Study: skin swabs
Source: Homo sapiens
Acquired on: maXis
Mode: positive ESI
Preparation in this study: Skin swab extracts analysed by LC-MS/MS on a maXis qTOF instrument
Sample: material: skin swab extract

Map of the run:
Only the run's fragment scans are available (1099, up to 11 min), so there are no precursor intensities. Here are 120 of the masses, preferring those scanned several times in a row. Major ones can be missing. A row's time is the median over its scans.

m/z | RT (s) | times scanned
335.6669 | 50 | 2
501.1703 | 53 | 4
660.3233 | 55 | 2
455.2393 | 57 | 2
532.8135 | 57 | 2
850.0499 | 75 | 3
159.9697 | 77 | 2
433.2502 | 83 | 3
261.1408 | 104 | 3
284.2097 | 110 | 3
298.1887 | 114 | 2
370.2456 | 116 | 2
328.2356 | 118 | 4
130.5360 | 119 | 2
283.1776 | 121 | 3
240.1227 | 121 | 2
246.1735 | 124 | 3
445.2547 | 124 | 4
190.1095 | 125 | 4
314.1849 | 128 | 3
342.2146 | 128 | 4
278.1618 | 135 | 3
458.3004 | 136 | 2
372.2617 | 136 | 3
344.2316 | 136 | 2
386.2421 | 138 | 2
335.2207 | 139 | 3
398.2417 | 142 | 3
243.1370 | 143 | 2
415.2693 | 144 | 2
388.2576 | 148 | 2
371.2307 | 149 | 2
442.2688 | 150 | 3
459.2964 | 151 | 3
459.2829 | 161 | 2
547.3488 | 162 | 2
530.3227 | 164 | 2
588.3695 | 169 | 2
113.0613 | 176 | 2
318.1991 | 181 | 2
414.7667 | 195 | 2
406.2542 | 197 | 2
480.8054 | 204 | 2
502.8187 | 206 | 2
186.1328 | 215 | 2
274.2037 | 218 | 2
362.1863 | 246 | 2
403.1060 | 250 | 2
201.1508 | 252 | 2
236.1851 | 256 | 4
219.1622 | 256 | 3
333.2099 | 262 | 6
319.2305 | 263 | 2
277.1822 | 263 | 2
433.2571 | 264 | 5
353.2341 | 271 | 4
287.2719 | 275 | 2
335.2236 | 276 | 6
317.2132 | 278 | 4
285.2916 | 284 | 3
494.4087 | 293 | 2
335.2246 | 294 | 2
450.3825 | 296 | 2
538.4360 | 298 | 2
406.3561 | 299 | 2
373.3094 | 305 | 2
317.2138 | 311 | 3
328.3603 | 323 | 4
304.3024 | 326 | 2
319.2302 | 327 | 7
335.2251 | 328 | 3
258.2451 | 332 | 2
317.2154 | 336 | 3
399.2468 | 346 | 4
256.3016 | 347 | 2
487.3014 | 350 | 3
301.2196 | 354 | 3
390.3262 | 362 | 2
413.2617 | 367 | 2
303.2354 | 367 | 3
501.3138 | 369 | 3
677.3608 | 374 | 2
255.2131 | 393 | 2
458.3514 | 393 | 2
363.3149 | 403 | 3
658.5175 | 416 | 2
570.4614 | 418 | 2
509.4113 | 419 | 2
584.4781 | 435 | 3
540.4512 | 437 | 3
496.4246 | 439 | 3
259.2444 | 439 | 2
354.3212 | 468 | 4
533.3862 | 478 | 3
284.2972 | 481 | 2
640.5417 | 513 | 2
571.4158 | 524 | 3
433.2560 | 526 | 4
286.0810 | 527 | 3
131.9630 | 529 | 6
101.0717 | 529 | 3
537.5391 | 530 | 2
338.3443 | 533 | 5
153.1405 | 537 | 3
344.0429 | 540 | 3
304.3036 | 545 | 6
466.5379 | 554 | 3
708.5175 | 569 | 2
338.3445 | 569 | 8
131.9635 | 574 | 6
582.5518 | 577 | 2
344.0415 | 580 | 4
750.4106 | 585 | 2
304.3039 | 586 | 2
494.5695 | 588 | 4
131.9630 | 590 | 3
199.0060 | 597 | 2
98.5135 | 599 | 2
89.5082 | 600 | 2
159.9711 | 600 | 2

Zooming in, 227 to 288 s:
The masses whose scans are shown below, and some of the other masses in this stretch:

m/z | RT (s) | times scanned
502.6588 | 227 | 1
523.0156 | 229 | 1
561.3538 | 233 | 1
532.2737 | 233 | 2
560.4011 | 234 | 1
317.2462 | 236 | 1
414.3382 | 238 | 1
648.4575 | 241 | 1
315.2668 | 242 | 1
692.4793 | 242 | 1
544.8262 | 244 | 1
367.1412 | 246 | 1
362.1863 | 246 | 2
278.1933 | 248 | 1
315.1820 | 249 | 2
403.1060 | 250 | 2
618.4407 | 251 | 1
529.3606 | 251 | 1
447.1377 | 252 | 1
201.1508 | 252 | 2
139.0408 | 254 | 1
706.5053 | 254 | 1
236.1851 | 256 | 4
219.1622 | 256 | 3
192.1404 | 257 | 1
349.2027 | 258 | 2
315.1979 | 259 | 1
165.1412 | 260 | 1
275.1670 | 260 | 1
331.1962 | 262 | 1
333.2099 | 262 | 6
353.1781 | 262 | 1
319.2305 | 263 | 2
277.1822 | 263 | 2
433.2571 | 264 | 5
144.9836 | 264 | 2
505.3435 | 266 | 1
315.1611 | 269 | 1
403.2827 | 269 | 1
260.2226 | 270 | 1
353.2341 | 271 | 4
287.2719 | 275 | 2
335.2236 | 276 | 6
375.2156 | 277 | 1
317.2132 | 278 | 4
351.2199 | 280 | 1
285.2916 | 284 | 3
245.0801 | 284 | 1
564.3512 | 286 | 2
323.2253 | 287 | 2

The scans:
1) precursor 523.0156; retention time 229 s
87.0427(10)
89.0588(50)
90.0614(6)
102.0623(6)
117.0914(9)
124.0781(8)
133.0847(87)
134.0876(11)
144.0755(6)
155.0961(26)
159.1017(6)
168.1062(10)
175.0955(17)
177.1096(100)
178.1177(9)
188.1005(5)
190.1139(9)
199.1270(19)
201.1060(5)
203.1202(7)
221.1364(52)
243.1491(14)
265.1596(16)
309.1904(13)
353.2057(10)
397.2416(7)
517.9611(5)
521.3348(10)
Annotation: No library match. Formula: undetermined. Small ions: 89.0588 C4H9O2+, 87.0427 C4H7O2+.

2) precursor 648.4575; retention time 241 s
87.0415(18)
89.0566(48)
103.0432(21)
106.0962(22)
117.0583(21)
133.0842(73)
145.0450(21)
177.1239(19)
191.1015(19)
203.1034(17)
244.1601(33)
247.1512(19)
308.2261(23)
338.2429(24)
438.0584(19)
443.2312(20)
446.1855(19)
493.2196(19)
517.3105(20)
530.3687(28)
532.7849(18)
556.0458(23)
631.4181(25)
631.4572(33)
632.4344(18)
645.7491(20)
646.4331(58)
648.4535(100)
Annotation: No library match. Formula: undetermined. Small ions: 106.0962 C3H12N3O+.

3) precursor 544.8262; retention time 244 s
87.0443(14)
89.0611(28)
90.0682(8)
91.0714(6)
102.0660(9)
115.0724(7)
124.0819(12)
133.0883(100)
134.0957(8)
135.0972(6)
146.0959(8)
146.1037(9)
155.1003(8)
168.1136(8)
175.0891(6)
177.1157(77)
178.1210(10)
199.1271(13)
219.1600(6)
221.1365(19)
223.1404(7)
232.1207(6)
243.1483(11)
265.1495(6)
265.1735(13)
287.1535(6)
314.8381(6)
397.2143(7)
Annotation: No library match. Formula: undetermined. Small ions: 89.0611 C4H9O2+, 87.0443 C4H7O2+.

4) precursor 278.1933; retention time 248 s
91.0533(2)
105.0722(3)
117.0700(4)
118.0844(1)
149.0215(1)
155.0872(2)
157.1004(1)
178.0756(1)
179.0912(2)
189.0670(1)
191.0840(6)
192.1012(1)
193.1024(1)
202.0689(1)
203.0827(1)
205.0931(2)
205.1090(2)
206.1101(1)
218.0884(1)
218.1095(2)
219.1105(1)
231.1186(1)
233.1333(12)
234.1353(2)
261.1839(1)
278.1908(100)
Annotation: Composition C20H24N+; not identified further. Estimated probability 1.00. Class: Dibenzocycloheptenes.
Fragment ions:
  91.0533 C7H7+
  117.0700 C9H9+
  155.0872 C12H11+
  157.1004 C12H13+
  191.0840 C15H11+ (loss of C5H13N)
  193.1024 C15H13+ (loss of C5H11N)
  233.1333 C18H17+ (loss of C2H7N)
  278.1908 precursor

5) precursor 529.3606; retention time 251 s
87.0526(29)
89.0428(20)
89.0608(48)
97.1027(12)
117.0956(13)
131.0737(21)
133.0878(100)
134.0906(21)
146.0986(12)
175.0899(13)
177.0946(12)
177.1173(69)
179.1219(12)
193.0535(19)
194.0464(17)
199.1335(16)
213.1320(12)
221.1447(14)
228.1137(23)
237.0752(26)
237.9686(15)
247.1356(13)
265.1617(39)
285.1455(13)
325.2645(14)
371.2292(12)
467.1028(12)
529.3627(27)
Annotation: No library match. Formula: undetermined. Small ions: 97.1027 C7H13+, 89.0608 C4H9O2+.

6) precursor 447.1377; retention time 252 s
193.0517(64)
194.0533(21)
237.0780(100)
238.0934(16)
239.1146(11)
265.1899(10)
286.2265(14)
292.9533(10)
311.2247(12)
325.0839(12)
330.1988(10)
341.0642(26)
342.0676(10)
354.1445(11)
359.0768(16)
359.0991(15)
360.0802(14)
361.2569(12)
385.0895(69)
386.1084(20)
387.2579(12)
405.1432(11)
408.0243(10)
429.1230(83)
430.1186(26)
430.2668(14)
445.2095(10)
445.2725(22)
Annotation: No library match. Ranked ion formulas (unconfirmed): C19H24N2NaO9+ 0.10.

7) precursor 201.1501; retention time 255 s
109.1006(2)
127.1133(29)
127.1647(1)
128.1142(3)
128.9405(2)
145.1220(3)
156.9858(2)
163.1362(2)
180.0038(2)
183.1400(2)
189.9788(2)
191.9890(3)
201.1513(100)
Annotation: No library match. Ranked ion formulas (unconfirmed): C11H21O3+ 0.57. If right, neutral C11H20O3, [M+H]+. Under C11H21O3+: fragment formulas: 145.1220 C8H17O2+, 127.1133 C8H15O+, 109.1006 C8H13+.

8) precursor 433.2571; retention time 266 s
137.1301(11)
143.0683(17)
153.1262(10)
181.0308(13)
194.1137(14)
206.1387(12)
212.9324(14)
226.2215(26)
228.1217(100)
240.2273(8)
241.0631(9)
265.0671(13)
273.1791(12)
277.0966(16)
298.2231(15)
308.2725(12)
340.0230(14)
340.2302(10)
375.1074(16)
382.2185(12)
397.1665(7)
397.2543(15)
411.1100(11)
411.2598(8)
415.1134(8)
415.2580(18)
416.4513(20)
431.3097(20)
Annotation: [2M+Na]+ of C9H19NO4; best candidate, uncertain: Dexpanthenol, CC(C)(CO)C(O)C(=O)NCCCO. This ion alone may not settle the call. Estimated probability 0.64.
Fragment ions:
  194.1137 C9H17NNaO2+
  206.1387 C9H20NO4+
  340.2302 C15H34NO7+ (loss of C3H4NNaO)
  397.2543 C17H37N2O8+ (loss of CHNa)

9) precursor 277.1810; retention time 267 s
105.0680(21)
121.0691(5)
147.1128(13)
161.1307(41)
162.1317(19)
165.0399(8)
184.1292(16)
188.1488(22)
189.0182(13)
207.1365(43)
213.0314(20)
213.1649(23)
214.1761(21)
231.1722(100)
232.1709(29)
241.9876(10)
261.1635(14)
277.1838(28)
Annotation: Tentative composition C17H25O3+. Estimated probability 0.61.
Fragment ions:
  105.0680 C8H9+
  161.1307 C12H17+
  207.1365 C13H19O2+ (loss of C4H6O)
  213.1649 C16H21+ (loss of CH2O2 + H2O)
  231.1722 C16H23O+ (loss of CH2O2)

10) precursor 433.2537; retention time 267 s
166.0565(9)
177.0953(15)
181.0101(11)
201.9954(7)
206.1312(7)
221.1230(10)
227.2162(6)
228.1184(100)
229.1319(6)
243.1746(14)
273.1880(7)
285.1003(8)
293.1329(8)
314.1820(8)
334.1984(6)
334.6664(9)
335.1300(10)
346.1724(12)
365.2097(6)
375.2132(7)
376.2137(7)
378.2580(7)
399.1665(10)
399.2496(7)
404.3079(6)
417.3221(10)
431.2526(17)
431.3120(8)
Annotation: [2M+Na]+ of C9H19NO4; best candidate, uncertain: Dexpanthenol, CC(C)(CO)C(O)C(=O)NCCCO. This ion alone may not settle the call. Estimated probability 0.61.
Fragment ions:
  228.1184 C9H19NNaO4+
  243.1746 C17H23O+
  314.1820 C12H28NO8+

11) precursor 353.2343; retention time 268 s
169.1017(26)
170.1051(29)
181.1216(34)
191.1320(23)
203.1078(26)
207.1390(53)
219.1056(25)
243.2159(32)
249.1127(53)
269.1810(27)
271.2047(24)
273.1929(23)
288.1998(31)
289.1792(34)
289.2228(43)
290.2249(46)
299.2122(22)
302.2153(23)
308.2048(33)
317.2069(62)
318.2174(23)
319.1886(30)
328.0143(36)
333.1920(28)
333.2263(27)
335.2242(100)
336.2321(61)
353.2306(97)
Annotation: Composition C20H33O5+; not identified further. This scan alone may not settle the call.

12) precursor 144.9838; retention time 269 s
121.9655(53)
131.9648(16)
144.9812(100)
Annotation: Tentative composition C5H2N2NaS+. This scan alone may not settle the call.

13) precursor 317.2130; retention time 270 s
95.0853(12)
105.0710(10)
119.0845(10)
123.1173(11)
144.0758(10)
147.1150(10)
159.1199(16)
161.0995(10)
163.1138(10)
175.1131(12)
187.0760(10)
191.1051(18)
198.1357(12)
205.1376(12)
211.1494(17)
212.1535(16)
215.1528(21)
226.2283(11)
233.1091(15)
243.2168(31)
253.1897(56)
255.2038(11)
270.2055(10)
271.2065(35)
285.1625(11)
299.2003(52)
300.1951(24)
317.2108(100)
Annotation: Tentative composition C20H29O3+.

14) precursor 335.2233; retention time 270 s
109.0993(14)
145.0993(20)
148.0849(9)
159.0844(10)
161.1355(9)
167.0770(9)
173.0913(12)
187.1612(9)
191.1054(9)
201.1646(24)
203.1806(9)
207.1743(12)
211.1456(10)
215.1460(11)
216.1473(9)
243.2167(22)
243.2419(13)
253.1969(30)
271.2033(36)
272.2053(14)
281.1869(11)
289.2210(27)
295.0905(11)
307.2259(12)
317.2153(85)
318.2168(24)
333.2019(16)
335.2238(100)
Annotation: C20H31O4+; most likely C20H30O4 as [M+H]+. No structure assigned.

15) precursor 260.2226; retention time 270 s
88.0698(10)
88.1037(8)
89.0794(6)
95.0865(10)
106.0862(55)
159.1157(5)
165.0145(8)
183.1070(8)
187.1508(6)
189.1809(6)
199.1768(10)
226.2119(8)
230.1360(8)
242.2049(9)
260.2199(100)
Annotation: Composition C14H30NO3+; not identified further. This scan alone may not settle the call.

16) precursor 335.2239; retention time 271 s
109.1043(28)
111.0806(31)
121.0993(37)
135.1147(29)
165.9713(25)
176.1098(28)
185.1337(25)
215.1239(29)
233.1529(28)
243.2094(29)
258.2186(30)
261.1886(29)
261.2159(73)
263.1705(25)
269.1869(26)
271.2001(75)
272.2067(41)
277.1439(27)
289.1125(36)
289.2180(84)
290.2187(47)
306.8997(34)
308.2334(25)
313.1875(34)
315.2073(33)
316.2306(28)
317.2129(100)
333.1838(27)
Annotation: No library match. Formula: undetermined. Mass differences fit H2O to 317.2129, CH2O2 to 289.2180.

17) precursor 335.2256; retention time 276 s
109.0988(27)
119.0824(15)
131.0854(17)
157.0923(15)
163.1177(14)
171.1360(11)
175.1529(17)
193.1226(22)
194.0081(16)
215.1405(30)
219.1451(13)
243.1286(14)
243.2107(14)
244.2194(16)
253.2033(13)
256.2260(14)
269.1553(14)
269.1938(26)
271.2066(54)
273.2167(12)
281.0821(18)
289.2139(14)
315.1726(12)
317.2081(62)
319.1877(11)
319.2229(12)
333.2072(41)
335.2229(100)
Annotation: Tentative composition C20H31O4+. This scan alone may not settle the call.

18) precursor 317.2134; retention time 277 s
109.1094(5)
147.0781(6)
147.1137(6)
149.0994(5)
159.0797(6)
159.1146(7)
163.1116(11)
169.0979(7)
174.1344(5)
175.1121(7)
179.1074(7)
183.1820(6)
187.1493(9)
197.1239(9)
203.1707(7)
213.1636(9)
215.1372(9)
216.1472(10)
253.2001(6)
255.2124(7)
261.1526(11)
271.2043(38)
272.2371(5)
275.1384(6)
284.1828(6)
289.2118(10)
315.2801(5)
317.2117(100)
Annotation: Tentative composition C20H29O3+.

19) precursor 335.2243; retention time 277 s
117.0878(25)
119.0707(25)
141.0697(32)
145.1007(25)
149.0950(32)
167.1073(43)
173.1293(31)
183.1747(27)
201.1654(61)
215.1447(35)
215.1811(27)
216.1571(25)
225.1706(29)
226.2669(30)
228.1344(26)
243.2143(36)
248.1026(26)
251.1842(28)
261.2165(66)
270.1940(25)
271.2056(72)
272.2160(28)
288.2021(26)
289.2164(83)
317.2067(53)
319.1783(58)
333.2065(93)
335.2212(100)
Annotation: Tentative composition C20H31O4+.

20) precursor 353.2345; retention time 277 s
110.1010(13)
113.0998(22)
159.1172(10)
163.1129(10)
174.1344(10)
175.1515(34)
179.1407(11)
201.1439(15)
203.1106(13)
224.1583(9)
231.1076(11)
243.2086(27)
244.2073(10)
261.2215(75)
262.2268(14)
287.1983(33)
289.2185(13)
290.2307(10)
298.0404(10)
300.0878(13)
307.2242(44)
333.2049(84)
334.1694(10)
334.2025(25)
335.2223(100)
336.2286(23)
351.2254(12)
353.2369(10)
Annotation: Tentative composition C20H33O5+. Estimated probability 0.59.
Fragment ions:
  159.1172 C12H15+
  163.1129 C11H15O+
  179.1407 C12H19O+
  243.2086 C18H27+
  261.2215 C18H29O+ (loss of C2H4O4)
  287.1983 C19H27O2+
  289.2185 C19H29O2+ (loss of CH2O2 + H2O)
  307.2242 C19H31O3+ (loss of CH2O2)
  335.2223 C20H31O4+ (loss of H2O)

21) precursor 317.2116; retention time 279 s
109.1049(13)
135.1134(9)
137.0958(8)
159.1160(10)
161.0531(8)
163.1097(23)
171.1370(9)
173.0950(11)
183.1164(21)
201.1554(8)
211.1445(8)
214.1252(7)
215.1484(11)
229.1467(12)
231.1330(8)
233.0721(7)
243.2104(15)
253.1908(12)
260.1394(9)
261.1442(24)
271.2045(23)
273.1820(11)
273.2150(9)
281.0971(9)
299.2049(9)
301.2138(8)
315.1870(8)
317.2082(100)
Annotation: C20H29O3+; most likely C20H28O3 as [M+H]+. No structure assigned.

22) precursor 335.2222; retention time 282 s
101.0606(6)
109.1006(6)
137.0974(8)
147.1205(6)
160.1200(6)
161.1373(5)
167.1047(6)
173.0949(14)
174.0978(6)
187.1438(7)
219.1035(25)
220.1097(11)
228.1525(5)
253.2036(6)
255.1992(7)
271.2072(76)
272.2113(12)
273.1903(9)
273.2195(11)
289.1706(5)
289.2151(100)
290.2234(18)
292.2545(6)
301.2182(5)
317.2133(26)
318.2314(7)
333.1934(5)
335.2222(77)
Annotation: C20H31O4+; most likely C20H30O4 as [M+H]+. No structure assigned. Estimated probability 0.84.
Fragment ions:
  101.0606 C5H9O2+
  109.1006 C8H13+
  137.0974 C9H13O+
  167.1047 C10H15O2+
  173.0949 C12H13O+
  219.1035 C13H15O3+
  271.2072 C19H27O+ (loss of CH2O2 + H2O)
  273.2195 C19H29O+ (loss of CH2O3)
  289.2151 C19H29O2+ (loss of CH2O2)
  317.2133 C20H29O3+ (loss of H2O)
  335.2222 precursor

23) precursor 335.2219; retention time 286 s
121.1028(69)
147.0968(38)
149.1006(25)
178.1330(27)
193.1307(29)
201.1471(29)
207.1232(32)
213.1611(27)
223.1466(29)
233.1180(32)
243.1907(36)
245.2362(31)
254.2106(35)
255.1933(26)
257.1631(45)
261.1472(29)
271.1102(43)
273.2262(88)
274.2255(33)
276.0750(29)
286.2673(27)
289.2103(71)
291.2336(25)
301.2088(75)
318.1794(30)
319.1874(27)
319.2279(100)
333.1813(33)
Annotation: Tentative composition C20H31O4+.

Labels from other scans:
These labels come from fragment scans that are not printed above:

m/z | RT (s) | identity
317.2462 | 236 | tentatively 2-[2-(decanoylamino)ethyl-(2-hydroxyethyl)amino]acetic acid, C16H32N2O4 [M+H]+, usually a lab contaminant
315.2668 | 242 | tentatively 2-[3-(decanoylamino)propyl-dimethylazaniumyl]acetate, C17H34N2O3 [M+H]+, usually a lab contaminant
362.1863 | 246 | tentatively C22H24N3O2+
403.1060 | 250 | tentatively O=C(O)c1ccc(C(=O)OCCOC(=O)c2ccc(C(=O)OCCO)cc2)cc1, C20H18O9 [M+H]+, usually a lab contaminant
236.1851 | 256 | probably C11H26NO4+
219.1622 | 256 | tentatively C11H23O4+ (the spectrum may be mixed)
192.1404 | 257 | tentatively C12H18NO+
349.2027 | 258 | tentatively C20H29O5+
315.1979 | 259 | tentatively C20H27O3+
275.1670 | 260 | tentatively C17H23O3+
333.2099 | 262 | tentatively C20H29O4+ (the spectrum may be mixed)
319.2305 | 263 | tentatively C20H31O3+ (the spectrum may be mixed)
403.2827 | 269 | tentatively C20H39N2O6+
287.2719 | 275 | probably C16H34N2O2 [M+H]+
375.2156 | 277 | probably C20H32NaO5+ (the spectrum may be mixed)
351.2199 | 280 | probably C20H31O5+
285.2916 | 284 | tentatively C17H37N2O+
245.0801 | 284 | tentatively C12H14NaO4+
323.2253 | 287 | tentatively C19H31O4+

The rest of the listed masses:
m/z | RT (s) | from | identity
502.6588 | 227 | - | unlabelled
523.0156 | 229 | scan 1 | unlabelled
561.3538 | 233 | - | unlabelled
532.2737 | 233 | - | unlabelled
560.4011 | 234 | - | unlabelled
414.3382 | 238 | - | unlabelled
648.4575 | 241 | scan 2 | unlabelled
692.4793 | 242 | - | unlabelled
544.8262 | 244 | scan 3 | unlabelled
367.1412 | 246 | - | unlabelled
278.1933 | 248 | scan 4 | C20H24N+
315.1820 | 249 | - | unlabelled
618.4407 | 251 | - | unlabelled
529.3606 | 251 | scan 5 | unlabelled
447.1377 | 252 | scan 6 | unlabelled
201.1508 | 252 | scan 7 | unlabelled
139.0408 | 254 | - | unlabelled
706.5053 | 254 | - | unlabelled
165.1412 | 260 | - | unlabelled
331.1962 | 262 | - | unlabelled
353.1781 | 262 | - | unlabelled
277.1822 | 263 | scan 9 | tentatively C17H25O3+
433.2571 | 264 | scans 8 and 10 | tentatively Dexpanthenol, C9H19NO4 [2M+Na]+
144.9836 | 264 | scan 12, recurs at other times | tentatively C5H2N2NaS+ (perhaps background, or a peak's tail)
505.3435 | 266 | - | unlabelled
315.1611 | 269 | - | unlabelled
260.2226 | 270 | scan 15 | probably C14H30NO3+
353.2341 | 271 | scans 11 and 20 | probably C20H33O5+
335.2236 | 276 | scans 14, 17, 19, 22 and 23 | probably C20H30O4 [M+H]+
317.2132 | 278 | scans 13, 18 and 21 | probably C20H28O3 [M+H]+
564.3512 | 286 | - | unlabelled